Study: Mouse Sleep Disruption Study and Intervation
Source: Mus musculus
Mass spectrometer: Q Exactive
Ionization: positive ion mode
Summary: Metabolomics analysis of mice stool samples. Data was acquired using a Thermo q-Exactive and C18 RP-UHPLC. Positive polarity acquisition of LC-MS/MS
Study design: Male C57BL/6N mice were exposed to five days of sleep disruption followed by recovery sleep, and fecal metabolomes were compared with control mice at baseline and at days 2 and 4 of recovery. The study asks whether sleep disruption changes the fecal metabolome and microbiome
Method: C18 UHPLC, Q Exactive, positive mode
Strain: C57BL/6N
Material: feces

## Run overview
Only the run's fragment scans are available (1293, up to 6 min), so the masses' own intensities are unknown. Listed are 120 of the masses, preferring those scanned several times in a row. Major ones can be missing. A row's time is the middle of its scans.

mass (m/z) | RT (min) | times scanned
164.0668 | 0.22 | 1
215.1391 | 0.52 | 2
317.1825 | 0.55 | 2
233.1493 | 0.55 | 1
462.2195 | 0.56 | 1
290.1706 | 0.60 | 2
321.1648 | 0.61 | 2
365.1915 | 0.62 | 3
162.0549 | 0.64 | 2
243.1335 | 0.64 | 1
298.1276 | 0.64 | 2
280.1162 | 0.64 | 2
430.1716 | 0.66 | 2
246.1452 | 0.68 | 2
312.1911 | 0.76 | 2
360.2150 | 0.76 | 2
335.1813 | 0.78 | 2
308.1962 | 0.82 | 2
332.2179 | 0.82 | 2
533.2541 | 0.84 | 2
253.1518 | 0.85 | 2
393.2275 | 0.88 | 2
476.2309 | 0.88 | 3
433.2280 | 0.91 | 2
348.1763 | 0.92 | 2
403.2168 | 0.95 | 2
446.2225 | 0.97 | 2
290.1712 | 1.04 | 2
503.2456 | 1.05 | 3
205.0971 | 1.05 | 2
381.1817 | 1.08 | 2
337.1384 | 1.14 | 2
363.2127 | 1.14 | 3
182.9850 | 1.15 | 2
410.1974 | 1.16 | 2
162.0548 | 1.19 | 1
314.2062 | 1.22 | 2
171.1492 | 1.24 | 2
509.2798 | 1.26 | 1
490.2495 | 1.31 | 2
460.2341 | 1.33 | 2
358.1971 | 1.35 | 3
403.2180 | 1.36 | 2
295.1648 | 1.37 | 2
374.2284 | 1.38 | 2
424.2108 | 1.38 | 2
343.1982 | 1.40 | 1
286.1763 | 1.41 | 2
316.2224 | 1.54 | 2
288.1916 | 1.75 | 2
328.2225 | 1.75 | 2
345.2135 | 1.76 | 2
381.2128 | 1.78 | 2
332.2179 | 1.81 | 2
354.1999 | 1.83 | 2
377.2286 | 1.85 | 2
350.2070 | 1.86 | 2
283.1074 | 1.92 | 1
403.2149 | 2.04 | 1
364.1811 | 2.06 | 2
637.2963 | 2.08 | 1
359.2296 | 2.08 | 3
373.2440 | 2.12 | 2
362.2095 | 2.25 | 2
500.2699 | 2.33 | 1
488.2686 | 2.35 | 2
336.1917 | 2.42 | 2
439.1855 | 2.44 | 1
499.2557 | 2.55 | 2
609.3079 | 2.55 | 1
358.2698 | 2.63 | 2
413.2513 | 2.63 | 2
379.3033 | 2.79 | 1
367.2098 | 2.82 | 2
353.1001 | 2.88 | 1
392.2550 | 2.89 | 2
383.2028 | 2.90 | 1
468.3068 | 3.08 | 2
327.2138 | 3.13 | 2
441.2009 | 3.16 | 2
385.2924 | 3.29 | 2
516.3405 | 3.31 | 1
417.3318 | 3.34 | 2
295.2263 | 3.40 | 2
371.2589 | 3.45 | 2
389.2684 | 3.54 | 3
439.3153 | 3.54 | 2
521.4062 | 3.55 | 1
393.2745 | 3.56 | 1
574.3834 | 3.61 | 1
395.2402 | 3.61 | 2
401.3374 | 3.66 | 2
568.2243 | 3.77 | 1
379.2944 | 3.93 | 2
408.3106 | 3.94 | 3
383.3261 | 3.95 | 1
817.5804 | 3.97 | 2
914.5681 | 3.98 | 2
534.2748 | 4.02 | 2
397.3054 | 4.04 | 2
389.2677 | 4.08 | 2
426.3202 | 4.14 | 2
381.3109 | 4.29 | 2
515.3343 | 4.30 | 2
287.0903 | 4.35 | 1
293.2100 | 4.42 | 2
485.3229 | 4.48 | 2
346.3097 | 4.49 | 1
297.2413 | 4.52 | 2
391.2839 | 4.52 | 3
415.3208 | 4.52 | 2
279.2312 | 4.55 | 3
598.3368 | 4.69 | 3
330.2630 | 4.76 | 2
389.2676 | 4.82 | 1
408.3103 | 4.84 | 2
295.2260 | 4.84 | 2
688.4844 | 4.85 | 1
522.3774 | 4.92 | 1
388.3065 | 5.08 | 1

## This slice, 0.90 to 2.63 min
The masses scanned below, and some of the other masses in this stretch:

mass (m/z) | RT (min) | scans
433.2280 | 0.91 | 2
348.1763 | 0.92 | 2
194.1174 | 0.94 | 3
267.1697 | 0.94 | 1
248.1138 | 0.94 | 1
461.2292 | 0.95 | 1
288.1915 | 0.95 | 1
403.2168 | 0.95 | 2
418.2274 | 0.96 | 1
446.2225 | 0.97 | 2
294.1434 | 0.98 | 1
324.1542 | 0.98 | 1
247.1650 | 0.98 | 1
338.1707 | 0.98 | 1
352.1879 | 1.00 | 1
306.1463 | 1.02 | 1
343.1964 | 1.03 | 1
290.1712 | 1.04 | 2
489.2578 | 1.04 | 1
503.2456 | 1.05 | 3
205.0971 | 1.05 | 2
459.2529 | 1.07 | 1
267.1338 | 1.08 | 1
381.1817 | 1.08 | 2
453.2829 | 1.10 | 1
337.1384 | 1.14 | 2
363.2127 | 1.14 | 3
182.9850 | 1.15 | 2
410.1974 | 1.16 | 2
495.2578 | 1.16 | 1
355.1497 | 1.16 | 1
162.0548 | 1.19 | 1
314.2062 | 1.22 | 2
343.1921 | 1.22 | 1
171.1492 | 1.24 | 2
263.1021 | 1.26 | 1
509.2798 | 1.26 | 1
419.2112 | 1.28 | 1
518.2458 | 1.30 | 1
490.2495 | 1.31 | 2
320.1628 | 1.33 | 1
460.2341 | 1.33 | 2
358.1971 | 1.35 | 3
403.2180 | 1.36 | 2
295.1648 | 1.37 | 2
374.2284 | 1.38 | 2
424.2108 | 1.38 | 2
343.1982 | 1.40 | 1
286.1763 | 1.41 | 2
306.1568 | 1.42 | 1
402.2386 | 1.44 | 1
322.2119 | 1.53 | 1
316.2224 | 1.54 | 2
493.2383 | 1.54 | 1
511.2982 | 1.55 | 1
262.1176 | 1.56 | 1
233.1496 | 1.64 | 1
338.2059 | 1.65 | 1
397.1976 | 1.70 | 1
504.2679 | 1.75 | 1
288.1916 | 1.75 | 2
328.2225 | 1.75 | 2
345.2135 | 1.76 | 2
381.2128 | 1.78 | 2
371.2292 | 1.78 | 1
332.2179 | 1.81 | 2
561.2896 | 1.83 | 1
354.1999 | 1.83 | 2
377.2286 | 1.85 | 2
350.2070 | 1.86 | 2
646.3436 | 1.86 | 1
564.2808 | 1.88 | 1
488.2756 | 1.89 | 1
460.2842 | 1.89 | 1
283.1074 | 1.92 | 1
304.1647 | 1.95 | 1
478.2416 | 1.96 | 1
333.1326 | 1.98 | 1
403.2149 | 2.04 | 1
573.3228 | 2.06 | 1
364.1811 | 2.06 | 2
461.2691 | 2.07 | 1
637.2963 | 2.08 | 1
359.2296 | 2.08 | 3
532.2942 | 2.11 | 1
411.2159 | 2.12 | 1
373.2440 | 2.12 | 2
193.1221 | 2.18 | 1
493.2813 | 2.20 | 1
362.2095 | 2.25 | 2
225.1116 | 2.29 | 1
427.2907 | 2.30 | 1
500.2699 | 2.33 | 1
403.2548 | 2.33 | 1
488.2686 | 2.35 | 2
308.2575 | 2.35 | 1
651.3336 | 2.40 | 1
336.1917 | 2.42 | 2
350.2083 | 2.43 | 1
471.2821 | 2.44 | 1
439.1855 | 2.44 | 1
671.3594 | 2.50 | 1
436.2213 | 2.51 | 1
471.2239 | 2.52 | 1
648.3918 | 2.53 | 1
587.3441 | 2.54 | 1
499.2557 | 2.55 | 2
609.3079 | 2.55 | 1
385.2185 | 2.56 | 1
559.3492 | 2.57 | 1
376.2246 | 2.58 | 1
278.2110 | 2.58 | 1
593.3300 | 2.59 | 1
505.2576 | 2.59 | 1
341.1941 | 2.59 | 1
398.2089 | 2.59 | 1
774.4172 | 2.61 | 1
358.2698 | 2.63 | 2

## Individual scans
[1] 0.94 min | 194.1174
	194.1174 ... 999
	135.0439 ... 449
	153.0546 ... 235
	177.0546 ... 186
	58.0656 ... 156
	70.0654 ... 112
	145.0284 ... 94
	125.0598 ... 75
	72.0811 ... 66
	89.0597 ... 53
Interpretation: Ion C11H16NO2+, likely [M+H]+ of C11H15NO2; structure open. Estimated probability 0.83.
Assigned peaks:
  194.1174 C11H16NO2+ precursor
  135.0439 C8H7O2+
  125.0598 C7H9O2+
  72.0811 C4H10N+
  70.0654 C4H8N+
  58.0656 C3H8N+

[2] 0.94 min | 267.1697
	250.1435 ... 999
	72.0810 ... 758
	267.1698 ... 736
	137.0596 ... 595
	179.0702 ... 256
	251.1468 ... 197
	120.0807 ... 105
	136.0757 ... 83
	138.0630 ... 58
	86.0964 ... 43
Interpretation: [M+H]+ of C14H22N2O3, probably COc1cc(CCC(=O)NCCCCN)ccc1O. Estimated probability 0.75. Likely class: Phenols.
Assigned peaks:
  267.1698 C14H23N2O3+ precursor
  250.1435 C14H20NO3+
  179.0702 C10H11O3+ (piece *C(=O)CCc1ccc(O)c(OC)c1)
  137.0596 C8H9O2+ (piece *Cc1ccc(O)c(OC)c1)
  136.0757 C8H10NO+
  120.0807 C8H10N+
  86.0964 C5H12N+
  72.0810 C4H10N+ (piece *CCCCN)
Chance of each structure for C14H22N2O3 [M+H]+:
  COc1cc(CCC(=O)NCCCCN)ccc1O (0.75)
  other (0.25)

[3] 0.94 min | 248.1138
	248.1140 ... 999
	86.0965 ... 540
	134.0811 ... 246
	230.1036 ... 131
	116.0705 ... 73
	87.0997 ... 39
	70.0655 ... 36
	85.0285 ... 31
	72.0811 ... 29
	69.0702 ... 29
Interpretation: Ion C11H14N5O2+, likely [M+H]+ of C11H13N5O2; structure open.

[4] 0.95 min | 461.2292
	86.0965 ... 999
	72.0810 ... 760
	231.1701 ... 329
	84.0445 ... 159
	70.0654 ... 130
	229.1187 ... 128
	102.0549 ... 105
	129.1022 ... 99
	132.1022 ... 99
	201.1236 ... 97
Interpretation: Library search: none. Tentative formulas, best first: C24H33N2O7+ 0.09. Fragments with one fitting formula: 132.1022 C6H14NO2+, 102.0549 C4H8NO2+, 86.0965 C5H12N+, 84.0445 C4H6NO+, 72.0810 C4H10N+, 70.0654 C4H8N+.

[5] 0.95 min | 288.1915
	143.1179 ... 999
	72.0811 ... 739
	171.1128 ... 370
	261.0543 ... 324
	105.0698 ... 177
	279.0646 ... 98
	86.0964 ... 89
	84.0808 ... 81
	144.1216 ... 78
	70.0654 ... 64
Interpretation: Tentatively Ala-Val-Val, CC(N)C(=O)NC(C(=O)NC(C(=O)O)C(C)C)C(C)C or a related isomer (C13H25N3O4, [M+H]+). Estimated probability 0.60.
Assigned peaks:
  171.1128 C8H15N2O2+
  143.1179 C7H15N2O+
  105.0698 C8H9+
  86.0964 C5H12N+
  84.0808 C5H10N+
  72.0811 C4H10N+
  70.0654 C4H8N+

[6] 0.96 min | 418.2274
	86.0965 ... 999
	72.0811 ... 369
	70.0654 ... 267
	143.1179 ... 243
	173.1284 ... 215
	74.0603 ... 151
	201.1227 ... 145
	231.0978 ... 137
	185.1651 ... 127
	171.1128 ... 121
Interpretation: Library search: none. Formula: undetermined. Fragments with one fitting formula: 86.0965 C5H12N+, 74.0603 C3H8NO+, 72.0811 C4H10N+, 70.0654 C4H8N+.

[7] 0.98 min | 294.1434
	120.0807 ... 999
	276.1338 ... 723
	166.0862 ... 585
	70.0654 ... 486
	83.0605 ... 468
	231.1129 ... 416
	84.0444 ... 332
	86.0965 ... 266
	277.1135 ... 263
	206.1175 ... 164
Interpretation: Tentatively Gln-Phe, NC(=O)CCC(N)C(=O)NC(Cc1ccccc1)C(=O)O or a related isomer (C14H19N3O4, [M+H]+). Estimated probability 0.66. Likely class: Carboxylic acids and derivatives.
Assigned peaks:
  276.1338 C14H18N3O3+
  231.1129 C13H15N2O2+
  206.1175 C12H16NO2+
  166.0862 C9H12NO2+
  120.0807 C8H10N+
  86.0965 C5H12N+
  84.0444 C4H6NO+
  83.0605 C4H7N2+
  70.0654 C4H8N+

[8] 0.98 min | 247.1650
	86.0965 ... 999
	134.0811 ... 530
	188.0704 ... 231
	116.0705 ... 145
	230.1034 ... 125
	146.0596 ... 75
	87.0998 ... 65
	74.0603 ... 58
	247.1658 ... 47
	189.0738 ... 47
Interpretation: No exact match. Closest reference: Leu-met, CSCCC(NC(=O)C(N)CC(C)C)C(=O)O ([M+H]+ 263.1424), shifted by -15.9772 (+O -S). Ion C11H23N2O4+, neutral C11H22N2O4. Treat the relationship as a lead only.
Assigned peaks:
  247.1658 C11H23N2O4+ precursor
  134.0811 C5H12NO3+
  116.0705 C5H10NO2+
  86.0965 C5H12N+

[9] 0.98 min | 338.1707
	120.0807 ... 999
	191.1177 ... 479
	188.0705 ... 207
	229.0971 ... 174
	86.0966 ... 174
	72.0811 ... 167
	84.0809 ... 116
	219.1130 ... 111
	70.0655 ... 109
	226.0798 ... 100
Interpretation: Tentatively Ala-Phe-Thr, CC(N)C(=O)NC(Cc1ccccc1)C(=O)NC(C(=O)O)C(C)O or a related isomer (C16H23N3O5, [M+H]+). Estimated probability 0.50.
Assigned peaks:
  229.0971 C13H13N2O2+
  219.1130 C12H15N2O2+
  191.1177 C11H15N2O+
  188.0705 C11H10NO2+
  120.0807 C8H10N+
  86.0966 C5H12N+
  84.0809 C5H10N+
  72.0811 C4H10N+
  70.0655 C4H8N+
Chance of each structure for C16H23N3O5 [M+H]+:
  Ala-Phe-Thr, CC(N)C(=O)NC(Cc1ccccc1)C(=O)NC(C(=O)O)C(C)O (0.09)
  Phe-Ala-Thr, CC(NC(=O)C(N)Cc1ccccc1)C(=O)NC(C(=O)O)C(C)O (0.04)
  other (0.87)

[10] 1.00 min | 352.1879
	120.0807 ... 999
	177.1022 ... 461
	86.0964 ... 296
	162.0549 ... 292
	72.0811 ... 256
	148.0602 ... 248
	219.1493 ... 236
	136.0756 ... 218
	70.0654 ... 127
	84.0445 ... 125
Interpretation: Ion C17H26N3O5+, likely [M+H]+ of C17H25N3O5; structure open. Estimated probability 0.98.
Assigned peaks:
  219.1493 C13H19N2O+
  177.1022 C10H13N2O+
  162.0549 C9H8NO2+
  148.0602 C5H10NO4+
  136.0756 C8H10NO+
  120.0807 C8H10N+
  86.0964 C5H12N+
  84.0445 C4H6NO+
  72.0811 C4H10N+
  70.0654 C4H8N+

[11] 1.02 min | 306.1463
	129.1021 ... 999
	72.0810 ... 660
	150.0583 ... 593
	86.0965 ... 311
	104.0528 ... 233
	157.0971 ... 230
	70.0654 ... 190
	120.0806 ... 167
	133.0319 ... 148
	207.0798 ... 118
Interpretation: Ion C12H24N3O4S+, likely [M+H]+ of C12H23N3O4S; structure open. Estimated probability 0.97. Likely class: Carboxylic acids and derivatives.
Assigned peaks:
  207.0798 C7H15N2O3S+
  157.0971 C7H13N2O2+
  150.0583 C5H12NO2S+
  133.0319 C5H9O2S+
  120.0806 C8H10N+
  104.0528 C4H10NS+
  86.0965 C5H12N+
  72.0810 C4H10N+
  70.0654 C4H8N+
Chance of each structure for C12H23N3O4S [M+H]+:
  Val-Gly-Met, CSCCC(NC(=O)CNC(=O)C(N)C(C)C)C(=O)O (0.23)
  Gly-Val-Met, CSCCC(NC(=O)C(NC(=O)CN)C(C)C)C(=O)O (0.10)
  other (0.67)

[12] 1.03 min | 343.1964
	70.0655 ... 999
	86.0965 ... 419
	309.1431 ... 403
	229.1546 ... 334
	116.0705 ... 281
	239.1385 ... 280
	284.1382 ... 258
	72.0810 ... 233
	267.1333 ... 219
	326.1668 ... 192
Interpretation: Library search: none. Tentative formulas, best first: C15H27N4O5+ 0.87. If right, neutral C15H26N4O5, [M+H]+. If C15H27N4O5+: peaks explained: 267.1333 C13H19N2O4+, 239.1385 C12H19N2O3+, 229.1546 C11H21N2O3+, 116.0705 C5H10NO2+, 86.0965 C5H12N+, 72.0810 C4H10N+, 70.0655 C4H8N+.

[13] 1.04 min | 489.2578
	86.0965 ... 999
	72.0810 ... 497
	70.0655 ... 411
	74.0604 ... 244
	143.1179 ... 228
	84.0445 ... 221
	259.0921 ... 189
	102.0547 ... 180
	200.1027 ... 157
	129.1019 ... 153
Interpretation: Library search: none. Formula: undetermined. Fragments with one fitting formula: 102.0547 C4H8NO2+, 86.0965 C5H12N+, 84.0445 C4H6NO+, 74.0604 C3H8NO+, 72.0810 C4H10N+, 70.0655 C4H8N+.

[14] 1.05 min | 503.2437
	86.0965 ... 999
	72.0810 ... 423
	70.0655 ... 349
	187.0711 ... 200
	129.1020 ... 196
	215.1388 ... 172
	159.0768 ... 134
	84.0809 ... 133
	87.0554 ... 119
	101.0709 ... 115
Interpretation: Best ion formula, uncertain: C20H35N6O9+. A better scan would help confirm this. Estimated probability 0.71.
Assigned peaks:
  215.1388 C10H19N2O3+
  187.0711 C7H11N2O4+
  159.0768 C6H11N2O3+
  101.0709 C4H9N2O+
  87.0554 C3H7N2O+
  86.0965 C5H12N+
  84.0809 C5H10N+
  72.0810 C4H10N+
  70.0655 C4H8N+

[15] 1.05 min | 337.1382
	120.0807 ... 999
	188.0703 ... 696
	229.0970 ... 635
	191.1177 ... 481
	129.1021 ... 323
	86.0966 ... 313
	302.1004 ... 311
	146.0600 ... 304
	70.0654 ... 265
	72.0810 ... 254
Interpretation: Ion C16H21N2O6+, likely [M+H]+ of C16H20N2O6; structure open. Estimated probability 0.86. Likely class: Carboxylic acids and derivatives. A better scan would help confirm this.
Assigned peaks:
  302.1004 C16H16NO5+
  229.0970 C13H13N2O2+
  191.1177 C11H15N2O+
  188.0703 C11H10NO2+
  146.0600 C9H8NO+
  120.0807 C8H10N+
  86.0966 C5H12N+
  72.0810 C4H10N+
  70.0654 C4H8N+

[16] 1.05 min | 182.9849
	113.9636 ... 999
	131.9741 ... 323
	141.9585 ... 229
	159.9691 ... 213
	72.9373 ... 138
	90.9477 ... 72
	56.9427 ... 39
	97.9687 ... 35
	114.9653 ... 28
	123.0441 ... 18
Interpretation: Reads as inorganic or metal-containing ion. Estimated probability 0.80.

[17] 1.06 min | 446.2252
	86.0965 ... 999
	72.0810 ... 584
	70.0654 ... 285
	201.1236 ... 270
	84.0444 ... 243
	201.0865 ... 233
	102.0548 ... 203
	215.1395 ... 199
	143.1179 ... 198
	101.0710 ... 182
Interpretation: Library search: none. Formula: undetermined. Fragments with one fitting formula: 102.0548 C4H8NO2+, 101.0710 C4H9N2O+, 86.0965 C5H12N+, 84.0444 C4H6NO+, 72.0810 C4H10N+, 70.0654 C4H8N+.

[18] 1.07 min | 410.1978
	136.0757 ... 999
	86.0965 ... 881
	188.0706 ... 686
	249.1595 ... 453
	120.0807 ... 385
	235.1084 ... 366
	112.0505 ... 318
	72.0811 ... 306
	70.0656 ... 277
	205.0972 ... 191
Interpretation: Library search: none. Formula: undetermined. Fragments with one fitting formula: 120.0807 C8H10N+, 86.0965 C5H12N+, 72.0811 C4H10N+, 70.0656 C4H8N+.

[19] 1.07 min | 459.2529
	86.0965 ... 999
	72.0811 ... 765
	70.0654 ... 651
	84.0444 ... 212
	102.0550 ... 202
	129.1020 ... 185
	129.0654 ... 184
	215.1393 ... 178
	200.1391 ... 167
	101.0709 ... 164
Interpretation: Ion C19H35N6O7+, likely [M+H]+ of C19H34N6O7; structure open. A better scan would help confirm this. Estimated probability 0.72.
Assigned peaks:
  215.1393 C10H19N2O3+
  200.1391 C9H18N3O2+
  129.0654 C5H9N2O2+
  102.0550 C4H8NO2+
  101.0709 C4H9N2O+
  86.0965 C5H12N+
  84.0444 C4H6NO+
  72.0811 C4H10N+
  70.0654 C4H8N+

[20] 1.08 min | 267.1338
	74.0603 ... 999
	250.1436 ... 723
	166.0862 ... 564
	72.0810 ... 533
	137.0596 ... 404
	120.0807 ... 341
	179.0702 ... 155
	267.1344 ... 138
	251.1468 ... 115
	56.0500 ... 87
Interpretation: Likely H-Thr-Phe-OH, CC(O)C(N)C(=O)NC(Cc1ccccc1)C(=O)O or a close isomer (C13H18N2O4, [M+H]+). Estimated probability 0.81. Likely class: Carboxylic acids and derivatives.
Assigned peaks:
  267.1344 C13H19N2O4+ precursor
  179.0702 C10H11O3+
  166.0862 C9H12NO2+
  137.0596 C8H9O2+
  120.0807 C8H10N+
  74.0603 C3H8NO+
  72.0810 C4H10N+
  56.0500 C3H6N+

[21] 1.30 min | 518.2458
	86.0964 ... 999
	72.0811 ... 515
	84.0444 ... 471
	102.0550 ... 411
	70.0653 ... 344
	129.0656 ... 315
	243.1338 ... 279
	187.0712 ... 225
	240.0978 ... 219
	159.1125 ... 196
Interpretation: Ion C21H36N5O10+, likely [M+H]+ of C21H35N5O10; structure open. Estimated probability 0.95.
Assigned peaks:
  243.1338 C11H19N2O4+
  240.0978 C10H14N3O4+
  187.0712 C7H11N2O4+
  159.1125 C7H15N2O2+
  129.0656 C5H9N2O2+
  102.0550 C4H8NO2+
  86.0964 C5H12N+
  84.0444 C4H6NO+
  72.0811 C4H10N+
  70.0653 C4H8N+

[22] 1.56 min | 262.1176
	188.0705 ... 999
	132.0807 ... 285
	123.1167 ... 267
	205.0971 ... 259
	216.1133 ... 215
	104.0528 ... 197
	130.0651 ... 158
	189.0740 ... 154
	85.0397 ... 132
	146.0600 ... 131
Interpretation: Ion formula C13H16N3O3+; adduct and structure open. Estimated probability 0.99. Likely class: Carboxylic acids and derivatives.
Assigned peaks:
  216.1133 C12H14N3O+
  205.0971 C11H13N2O2+
  188.0705 C11H10NO2+
  146.0600 C9H8NO+
  132.0807 C9H10N+
  130.0651 C9H8N+
  85.0397 C3H5N2O+

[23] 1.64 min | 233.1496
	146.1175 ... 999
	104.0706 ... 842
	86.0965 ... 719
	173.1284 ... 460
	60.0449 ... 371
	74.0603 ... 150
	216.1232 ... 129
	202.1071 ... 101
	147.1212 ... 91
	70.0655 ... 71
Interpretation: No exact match. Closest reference: Ser-Ile, CCC(C)C(NC(=O)C(N)CO)C(=O)O ([M+H]+ 219.1339), shifted by +14.0157 (+CH2). Formula C10H20N2O4, [M+H]+. The link is tentative.
Assigned peaks:
  216.1232 C10H18NO4+
  202.1071 C9H16NO4+
  173.1284 C8H17N2O2+
  146.1175 C7H16NO2+
  86.0965 C5H12N+
  74.0603 C3H8NO+
  70.0655 C4H8N+
  60.0449 C2H6NO+

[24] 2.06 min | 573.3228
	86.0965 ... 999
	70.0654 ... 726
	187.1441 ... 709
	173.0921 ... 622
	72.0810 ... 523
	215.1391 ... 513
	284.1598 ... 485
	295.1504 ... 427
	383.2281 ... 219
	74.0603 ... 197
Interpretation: Ion C25H45N6O9+, likely [M+H]+ of C25H44N6O9; structure open. Estimated probability 0.98.
Assigned peaks:
  284.1598 C13H22N3O4+
  215.1391 C10H19N2O3+
  187.1441 C9H19N2O2+
  173.0921 C7H13N2O3+
  86.0965 C5H12N+
  74.0603 C3H8NO+
  72.0810 C4H10N+
  70.0654 C4H8N+

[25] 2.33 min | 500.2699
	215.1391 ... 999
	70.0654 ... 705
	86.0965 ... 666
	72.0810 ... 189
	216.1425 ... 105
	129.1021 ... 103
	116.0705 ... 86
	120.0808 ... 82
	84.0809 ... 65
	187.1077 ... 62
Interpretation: Ion formula C22H38N5O8+; adduct and structure open. Estimated probability 0.96.
Assigned peaks:
  215.1391 C10H19N2O3+
  187.1077 C8H15N2O3+
  120.0808 C8H10N+
  116.0705 C5H10NO2+
  86.0965 C5H12N+
  84.0809 C5H10N+
  72.0810 C4H10N+
  70.0654 C4H8N+

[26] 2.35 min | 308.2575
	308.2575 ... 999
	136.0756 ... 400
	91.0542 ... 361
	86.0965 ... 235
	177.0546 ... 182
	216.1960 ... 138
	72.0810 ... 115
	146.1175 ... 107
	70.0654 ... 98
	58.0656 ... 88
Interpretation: Ion formula C19H34NO2+; adduct and structure open. Estimated probability 0.92.
Assigned peaks:
  308.2575 C19H34NO2+ precursor
  216.1960 C12H26NO2+
  146.1175 C7H16NO2+
  136.0756 C8H10NO+
  91.0542 C7H7+
  86.0965 C5H12N+
  72.0810 C4H10N+
  70.0654 C4H8N+
  58.0656 C3H8N+
Chance of each structure for C19H34NO2 [M]+:
  C[N+](C)(CCCCCCCCC(O)CO)Cc1ccccc1 (in silico) (0.15)
  C[N+](C)(Cc1ccccc1)CC(O)CCCCCCCCO (in silico) (0.03)
  other (0.82)

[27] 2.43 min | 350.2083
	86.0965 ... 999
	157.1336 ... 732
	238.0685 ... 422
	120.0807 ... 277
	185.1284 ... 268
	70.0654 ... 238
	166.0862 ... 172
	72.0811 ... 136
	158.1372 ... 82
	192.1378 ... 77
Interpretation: Ion C18H28N3O4+, likely [M+H]+ of C18H27N3O4; structure open. Estimated probability 0.97. Likely class: Polypeptides.
Assigned peaks:
  192.1378 C12H18NO+
  185.1284 C9H17N2O2+
  166.0862 C9H12NO2+
  157.1336 C8H17N2O+
  120.0807 C8H10N+
  86.0965 C5H12N+
  72.0811 C4H10N+
  70.0654 C4H8N+
Chance of each structure for C18H27N3O4 [M+H]+:
  Leu-Ala-Phe, CC(C)CC(N)C(=O)NC(C)C(=O)NC(Cc1ccccc1)C(=O)O (0.08)
  Ala-Ile-Phe, CCC(C)C(NC(=O)C(C)N)C(=O)NC(Cc1ccccc1)C(=O)O (0.04)
  other (0.88)

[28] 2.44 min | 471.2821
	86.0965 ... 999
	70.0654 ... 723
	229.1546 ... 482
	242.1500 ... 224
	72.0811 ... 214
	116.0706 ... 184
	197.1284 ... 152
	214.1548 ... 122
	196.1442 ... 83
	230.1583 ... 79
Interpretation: Ion C22H39N4O7+, likely [M+H]+ of C22H38N4O7; structure open. Estimated probability 0.98.
Assigned peaks:
  242.1500 C11H20N3O3+
  229.1546 C11H21N2O3+
  214.1548 C10H20N3O2+
  197.1284 C10H17N2O2+
  196.1442 C10H18N3O+
  116.0706 C5H10NO2+
  86.0965 C5H12N+
  72.0811 C4H10N+
  70.0654 C4H8N+

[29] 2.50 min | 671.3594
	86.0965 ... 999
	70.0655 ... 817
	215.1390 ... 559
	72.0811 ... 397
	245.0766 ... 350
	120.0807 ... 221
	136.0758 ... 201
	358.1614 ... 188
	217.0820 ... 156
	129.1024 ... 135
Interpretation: Ion formula C30H51N6O11+; adduct and structure open. Estimated probability 0.96. Likely class: Polypeptides.
Assigned peaks:
  358.1614 C15H24N3O7+
  215.1390 C10H19N2O3+
  136.0758 C8H10NO+
  120.0807 C8H10N+
  86.0965 C5H12N+
  72.0811 C4H10N+
  70.0655 C4H8N+

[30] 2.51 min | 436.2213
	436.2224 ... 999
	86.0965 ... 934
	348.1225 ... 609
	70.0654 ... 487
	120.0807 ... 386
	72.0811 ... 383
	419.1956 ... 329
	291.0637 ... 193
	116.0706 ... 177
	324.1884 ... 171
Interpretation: Ion C25H30N3O4+, likely [M+H]+ of C25H29N3O4; structure open. Estimated probability 0.87.
Assigned peaks:
  436.2224 C25H30N3O4+ precursor
  419.1956 C25H27N2O4+
  348.1225 C21H18NO4+
  120.0807 C8H10N+
  116.0706 C5H10NO2+
  86.0965 C5H12N+
  72.0811 C4H10N+
  70.0654 C4H8N+
Chance of each structure for C25H29N3O4 [M+H]+:
  Cadabicine, O=C1C=Cc2ccc(O)c(c2)Oc2ccc(cc2)C=CC(=O)NCCCNCCCCN1 (0.22)
  O=C1C=Cc2ccc(cc2)Oc2cc(ccc2O)C=CC(=O)NCCCNCCCCN1 (in silico) (0.06)
  other (0.72)

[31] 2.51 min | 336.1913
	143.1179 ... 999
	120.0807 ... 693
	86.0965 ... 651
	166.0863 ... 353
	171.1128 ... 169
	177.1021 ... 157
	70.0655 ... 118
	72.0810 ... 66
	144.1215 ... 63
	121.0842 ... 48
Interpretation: Tentatively Gly-Leu-Phe, CC(C)CC(NC(=O)CN)C(=O)NC(Cc1ccccc1)C(=O)O or a related isomer (C17H25N3O4, [M+H]+). Estimated probability 0.52.
Assigned peaks:
  177.1021 C10H13N2O+
  171.1128 C8H15N2O2+
  166.0863 C9H12NO2+
  143.1179 C7H15N2O+
  120.0807 C8H10N+
  86.0965 C5H12N+
  72.0810 C4H10N+
  70.0655 C4H8N+
Chance of each structure for C17H25N3O4 [M+H]+:
  Gly-Leu-Phe, CC(C)CC(NC(=O)CN)C(=O)NC(Cc1ccccc1)C(=O)O (0.29)
  Gly-Phe-Leu, CC(C)CC(NC(=O)C(Cc1ccccc1)NC(=O)CN)C(=O)O (0.05)
  Gly-Phe-Ile, CCC(C)C(NC(=O)C(Cc1ccccc1)NC(=O)CN)C(=O)O (0.05)
  Gly-Ile-Phe, CCC(C)C(NC(=O)CN)C(=O)NC(Cc1ccccc1)C(=O)O (0.05)
  other (0.56)

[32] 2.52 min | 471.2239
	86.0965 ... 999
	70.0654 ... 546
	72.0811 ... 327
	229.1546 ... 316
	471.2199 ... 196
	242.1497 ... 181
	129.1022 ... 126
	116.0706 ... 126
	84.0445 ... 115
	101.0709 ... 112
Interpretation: Best ion formula, uncertain: C24H31N4O6+. Another ion of the same compound would help confirm this. Estimated probability 0.59.
Assigned peaks:
  471.2199 C24H31N4O6+ precursor
  242.1497 C11H20N3O3+
  229.1546 C11H21N2O3+
  116.0706 C5H10NO2+
  101.0709 C4H9N2O+
  86.0965 C5H12N+
  84.0445 C4H6NO+
  72.0811 C4H10N+
  70.0654 C4H8N+

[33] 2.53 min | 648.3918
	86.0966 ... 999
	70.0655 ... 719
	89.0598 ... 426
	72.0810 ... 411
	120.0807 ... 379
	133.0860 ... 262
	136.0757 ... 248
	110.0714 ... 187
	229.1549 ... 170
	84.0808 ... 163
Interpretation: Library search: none. Formula: undetermined. Fragments with one fitting formula: 120.0807 C8H10N+, 89.0598 C4H9O2+, 86.0966 C5H12N+, 84.0808 C5H10N+, 72.0810 C4H10N+, 70.0655 C4H8N+.

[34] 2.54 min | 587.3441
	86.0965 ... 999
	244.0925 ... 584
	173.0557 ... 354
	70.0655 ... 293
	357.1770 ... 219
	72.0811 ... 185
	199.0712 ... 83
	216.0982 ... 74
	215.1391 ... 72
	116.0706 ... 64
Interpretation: Ion C26H47N6O9+, likely [M+H]+ of C26H46N6O9; structure open. Estimated probability 0.98. Likely class: Carboxylic acids and derivatives.
Assigned peaks:
  357.1770 C15H25N4O6+
  244.0925 C9H14N3O5+
  216.0982 C8H14N3O4+
  215.1391 C10H19N2O3+
  199.0712 C8H11N2O4+
  173.0557 C6H9N2O4+
  116.0706 C5H10NO2+
  86.0965 C5H12N+
  72.0811 C4H10N+
  70.0655 C4H8N+

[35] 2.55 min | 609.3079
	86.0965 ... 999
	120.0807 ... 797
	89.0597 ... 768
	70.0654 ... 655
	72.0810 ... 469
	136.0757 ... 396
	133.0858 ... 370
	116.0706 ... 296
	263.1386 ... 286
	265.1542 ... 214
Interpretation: Ion C29H45N4O10+, likely [M+H]+ of C29H44N4O10; structure open. A better scan would help confirm this. Estimated probability 0.80.
Assigned peaks:
  265.1542 C14H21N2O3+
  263.1386 C14H19N2O3+
  136.0757 C8H10NO+
  133.0858 C6H13O3+
  120.0807 C8H10N+
  116.0706 C5H10NO2+
  89.0597 C4H9O2+
  86.0965 C5H12N+
  72.0810 C4H10N+
  70.0654 C4H8N+

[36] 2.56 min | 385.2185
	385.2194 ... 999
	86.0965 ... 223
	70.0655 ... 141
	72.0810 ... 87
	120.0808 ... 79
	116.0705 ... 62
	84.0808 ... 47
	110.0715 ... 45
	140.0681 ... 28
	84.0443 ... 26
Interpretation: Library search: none. Formula: undetermined. Fragments with one fitting formula: 120.0808 C8H10N+, 116.0705 C5H10NO2+, 86.0965 C5H12N+, 84.0808 C5H10N+, 84.0443 C4H6NO+, 72.0810 C4H10N+, 70.0655 C4H8N+.

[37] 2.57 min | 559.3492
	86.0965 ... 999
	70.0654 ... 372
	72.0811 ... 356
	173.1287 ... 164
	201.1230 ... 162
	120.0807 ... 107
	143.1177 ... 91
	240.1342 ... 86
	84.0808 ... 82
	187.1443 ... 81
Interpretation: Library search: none. Tentative formulas, best first: C28H52N2O7P+ 0.09. Fragments with one fitting formula: 120.0807 C8H10N+, 86.0965 C5H12N+, 84.0808 C5H10N+, 72.0811 C4H10N+, 70.0654 C4H8N+.

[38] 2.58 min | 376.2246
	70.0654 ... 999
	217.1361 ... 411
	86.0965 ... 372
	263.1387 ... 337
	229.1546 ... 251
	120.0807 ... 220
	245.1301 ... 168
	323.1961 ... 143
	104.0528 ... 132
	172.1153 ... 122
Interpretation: Ion C20H30N3O4+, likely [M+H]+ of C20H29N3O4; structure open. Estimated probability 0.75.
Assigned peaks:
  323.1961 C17H27N2O4+
  263.1387 C14H19N2O3+
  229.1546 C11H21N2O3+
  120.0807 C8H10N+
  86.0965 C5H12N+
  70.0654 C4H8N+

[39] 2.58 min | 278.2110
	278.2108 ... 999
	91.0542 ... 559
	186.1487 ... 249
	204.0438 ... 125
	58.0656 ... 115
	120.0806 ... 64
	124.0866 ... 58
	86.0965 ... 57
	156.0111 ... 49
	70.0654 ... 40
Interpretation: Ion C17H28NO2+, likely [M]+ of C17H28NO2; structure open. Estimated probability 0.83.
Assigned peaks:
  278.2108 C17H28NO2+ precursor
  186.1487 C10H20NO2+
  120.0806 C8H10N+
  91.0542 C7H7+
  86.0965 C5H12N+
  70.0654 C4H8N+
  58.0656 C3H8N+
Chance of each structure for C17H28NO2 [M]+:
  C[N+](C)(CCCCCCCC(=O)O)Cc1ccccc1 (in silico) (0.24)
  other (0.76)

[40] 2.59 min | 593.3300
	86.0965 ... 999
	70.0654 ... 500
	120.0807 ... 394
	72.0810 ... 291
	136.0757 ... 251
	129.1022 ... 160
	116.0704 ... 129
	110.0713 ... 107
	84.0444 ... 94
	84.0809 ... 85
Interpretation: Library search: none. Formula: undetermined. Fragments with one fitting formula: 120.0807 C8H10N+, 116.0704 C5H10NO2+, 86.0965 C5H12N+, 84.0809 C5H10N+, 84.0444 C4H6NO+, 72.0810 C4H10N+, 70.0654 C4H8N+.

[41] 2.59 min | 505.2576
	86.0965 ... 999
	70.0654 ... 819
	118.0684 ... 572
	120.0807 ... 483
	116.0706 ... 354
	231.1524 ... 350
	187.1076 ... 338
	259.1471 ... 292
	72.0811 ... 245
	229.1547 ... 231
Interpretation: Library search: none. Formula: undetermined. Fragments with one fitting formula: 120.0807 C8H10N+, 116.0706 C5H10NO2+, 86.0965 C5H12N+, 72.0811 C4H10N+, 70.0654 C4H8N+.

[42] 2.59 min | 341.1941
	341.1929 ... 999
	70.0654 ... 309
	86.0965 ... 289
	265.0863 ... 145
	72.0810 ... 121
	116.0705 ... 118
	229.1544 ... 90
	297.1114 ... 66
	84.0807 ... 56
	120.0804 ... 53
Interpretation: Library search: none. Formula: undetermined. Fragments with one fitting formula: 120.0804 C8H10N+, 116.0705 C5H10NO2+, 86.0965 C5H12N+, 84.0807 C5H10N+, 72.0810 C4H10N+, 70.0654 C4H8N+.

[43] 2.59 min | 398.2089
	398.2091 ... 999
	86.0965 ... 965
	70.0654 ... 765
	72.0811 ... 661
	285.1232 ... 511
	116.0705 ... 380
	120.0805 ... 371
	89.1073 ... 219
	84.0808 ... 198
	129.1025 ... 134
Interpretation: Comes out with scan 38, and the two masses fit one molecule, C20H29N3O4, as [M+H]+ there and [M+Na]+ here. Without that clue: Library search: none. Formula: undetermined. Fragments with one fitting formula: 120.0805 C8H10N+, 116.0705 C5H10NO2+, 89.1073 C4H13N2+, 86.0965 C5H12N+, 84.0808 C5H10N+, 72.0811 C4H10N+, 70.0654 C4H8N+.

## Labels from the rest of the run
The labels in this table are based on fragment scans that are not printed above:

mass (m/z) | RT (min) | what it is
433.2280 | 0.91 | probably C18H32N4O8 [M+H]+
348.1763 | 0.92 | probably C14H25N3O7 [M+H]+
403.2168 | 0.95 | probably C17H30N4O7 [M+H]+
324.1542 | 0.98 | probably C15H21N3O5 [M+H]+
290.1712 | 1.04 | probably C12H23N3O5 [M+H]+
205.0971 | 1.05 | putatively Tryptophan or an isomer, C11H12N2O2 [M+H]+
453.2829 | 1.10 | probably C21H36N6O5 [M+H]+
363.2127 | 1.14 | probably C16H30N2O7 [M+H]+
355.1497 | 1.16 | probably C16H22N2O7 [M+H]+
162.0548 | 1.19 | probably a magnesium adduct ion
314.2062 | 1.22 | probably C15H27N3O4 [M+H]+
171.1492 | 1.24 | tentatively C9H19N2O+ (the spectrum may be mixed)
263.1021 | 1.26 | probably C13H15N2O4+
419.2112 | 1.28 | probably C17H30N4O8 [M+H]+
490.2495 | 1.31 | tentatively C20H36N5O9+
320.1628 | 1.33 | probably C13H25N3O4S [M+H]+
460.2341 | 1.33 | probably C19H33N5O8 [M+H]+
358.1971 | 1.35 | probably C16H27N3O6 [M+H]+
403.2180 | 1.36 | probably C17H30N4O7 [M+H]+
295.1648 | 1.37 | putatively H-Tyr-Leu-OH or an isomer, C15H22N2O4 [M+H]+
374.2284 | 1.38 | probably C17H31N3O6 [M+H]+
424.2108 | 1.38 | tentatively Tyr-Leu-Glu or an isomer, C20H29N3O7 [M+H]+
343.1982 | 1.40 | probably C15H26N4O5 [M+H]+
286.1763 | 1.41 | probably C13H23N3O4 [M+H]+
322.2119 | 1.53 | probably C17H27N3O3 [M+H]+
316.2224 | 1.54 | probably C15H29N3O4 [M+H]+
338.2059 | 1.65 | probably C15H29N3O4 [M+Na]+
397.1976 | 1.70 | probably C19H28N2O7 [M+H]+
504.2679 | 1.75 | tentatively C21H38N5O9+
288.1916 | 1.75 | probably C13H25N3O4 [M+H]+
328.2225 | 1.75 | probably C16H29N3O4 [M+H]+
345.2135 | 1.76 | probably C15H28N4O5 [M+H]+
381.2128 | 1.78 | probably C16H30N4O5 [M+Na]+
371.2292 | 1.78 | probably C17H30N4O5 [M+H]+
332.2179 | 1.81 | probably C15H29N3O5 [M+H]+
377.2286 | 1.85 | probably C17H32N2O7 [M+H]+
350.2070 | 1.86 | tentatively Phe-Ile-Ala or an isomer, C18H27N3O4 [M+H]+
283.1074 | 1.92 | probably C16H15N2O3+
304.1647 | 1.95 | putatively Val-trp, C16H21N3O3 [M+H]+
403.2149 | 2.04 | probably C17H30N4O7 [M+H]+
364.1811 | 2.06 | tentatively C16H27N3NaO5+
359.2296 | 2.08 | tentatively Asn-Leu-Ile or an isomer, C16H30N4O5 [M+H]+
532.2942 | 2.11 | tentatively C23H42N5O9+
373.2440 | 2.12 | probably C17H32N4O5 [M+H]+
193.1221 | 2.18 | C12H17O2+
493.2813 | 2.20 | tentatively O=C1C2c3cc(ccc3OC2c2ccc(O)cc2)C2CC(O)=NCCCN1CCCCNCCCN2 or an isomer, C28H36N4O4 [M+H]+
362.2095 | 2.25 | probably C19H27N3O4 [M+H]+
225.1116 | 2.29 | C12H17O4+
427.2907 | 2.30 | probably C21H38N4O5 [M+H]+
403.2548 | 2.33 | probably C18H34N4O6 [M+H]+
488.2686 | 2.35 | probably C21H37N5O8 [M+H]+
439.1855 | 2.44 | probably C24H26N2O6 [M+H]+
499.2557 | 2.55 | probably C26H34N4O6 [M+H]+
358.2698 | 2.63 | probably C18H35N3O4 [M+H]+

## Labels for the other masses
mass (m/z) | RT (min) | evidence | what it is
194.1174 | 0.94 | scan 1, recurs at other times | probably C11H15NO2 [M+H]+ (perhaps background, or a peak's tail)
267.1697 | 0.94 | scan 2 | likely COc1cc(CCC(=O)NCCCCN)ccc1O, C14H22N2O3 [M+H]+
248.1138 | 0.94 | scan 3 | probably C11H13N5O2 [M+H]+
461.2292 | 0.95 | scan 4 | not assigned
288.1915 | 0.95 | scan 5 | tentatively Ala-Val-Val or an isomer, C13H25N3O4 [M+H]+
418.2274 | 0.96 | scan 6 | not assigned
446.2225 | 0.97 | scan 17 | not assigned
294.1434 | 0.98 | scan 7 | tentatively Gln-Phe or an isomer, C14H19N3O4 [M+H]+
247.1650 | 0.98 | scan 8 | probably C11H22N2O4 [M+H]+
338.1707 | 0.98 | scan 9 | tentatively Ala-Phe-Thr or an isomer, C16H23N3O5 [M+H]+
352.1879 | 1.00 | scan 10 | probably C17H25N3O5 [M+H]+
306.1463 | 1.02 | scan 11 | probably C12H23N3O4S [M+H]+
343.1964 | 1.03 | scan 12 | not assigned
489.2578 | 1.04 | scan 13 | not assigned
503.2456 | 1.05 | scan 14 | tentatively C20H35N6O9+
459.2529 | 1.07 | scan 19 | probably C19H34N6O7 [M+H]+
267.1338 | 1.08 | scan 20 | likely H-Thr-Phe-OH or an isomer, C13H18N2O4 [M+H]+
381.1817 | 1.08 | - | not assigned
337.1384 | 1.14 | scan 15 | probably C16H20N2O6 [M+H]+
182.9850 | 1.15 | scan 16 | probably an inorganic or metal-containing ion
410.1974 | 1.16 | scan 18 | not assigned
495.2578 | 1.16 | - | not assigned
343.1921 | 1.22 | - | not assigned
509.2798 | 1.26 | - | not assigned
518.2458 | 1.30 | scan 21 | probably C21H35N5O10 [M+H]+
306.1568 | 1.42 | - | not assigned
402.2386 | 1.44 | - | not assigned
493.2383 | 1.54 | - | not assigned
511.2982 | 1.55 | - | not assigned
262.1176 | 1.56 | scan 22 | C13H16N3O3+
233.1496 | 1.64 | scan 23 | probably C10H20N2O4 [M+H]+
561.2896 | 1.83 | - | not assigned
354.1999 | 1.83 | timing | probably [M+Na]+ of the molecule that gives 332.2179 (C15H29N3O5)
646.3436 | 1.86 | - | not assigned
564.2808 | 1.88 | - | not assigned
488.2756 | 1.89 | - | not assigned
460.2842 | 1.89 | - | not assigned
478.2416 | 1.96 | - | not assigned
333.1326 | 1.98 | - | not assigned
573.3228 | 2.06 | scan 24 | probably C25H44N6O9 [M+H]+
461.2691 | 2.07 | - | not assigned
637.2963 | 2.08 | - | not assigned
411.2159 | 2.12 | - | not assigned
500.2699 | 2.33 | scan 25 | C22H38N5O8+
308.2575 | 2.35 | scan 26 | C19H34NO2+
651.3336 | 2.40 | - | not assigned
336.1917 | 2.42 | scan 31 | tentatively Gly-Leu-Phe or an isomer, C17H25N3O4 [M+H]+
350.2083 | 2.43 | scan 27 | probably C18H27N3O4 [M+H]+
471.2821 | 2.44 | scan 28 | probably C22H38N4O7 [M+H]+
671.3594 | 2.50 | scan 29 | C30H51N6O11+
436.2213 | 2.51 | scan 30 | probably C25H29N3O4 [M+H]+
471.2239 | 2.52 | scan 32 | tentatively C24H31N4O6+
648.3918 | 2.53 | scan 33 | not assigned
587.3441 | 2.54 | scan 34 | probably C26H46N6O9 [M+H]+
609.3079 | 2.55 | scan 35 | probably C29H44N4O10 [M+H]+
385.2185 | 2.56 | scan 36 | not assigned
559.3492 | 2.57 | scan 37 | not assigned
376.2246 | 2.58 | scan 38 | probably C20H29N3O4 [M+H]+
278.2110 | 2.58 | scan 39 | probably C17H28NO2 [M]+
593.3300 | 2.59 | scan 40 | not assigned
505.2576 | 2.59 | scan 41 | not assigned
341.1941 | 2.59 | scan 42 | not assigned
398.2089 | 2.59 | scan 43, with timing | probably [M+Na]+ of the molecule that gives 376.2246 (C20H29N3O4)
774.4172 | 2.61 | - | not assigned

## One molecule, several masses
- At 1.81 min, 2 masses probably come from one molecule, C15H29N3O5: 332.2179 [M+H]+ and 354.1999 [M+Na]+.
- At 2.58 min, 2 masses probably come from one molecule, C20H29N3O4: 376.2246 [M+H]+ and 398.2089 [M+Na]+.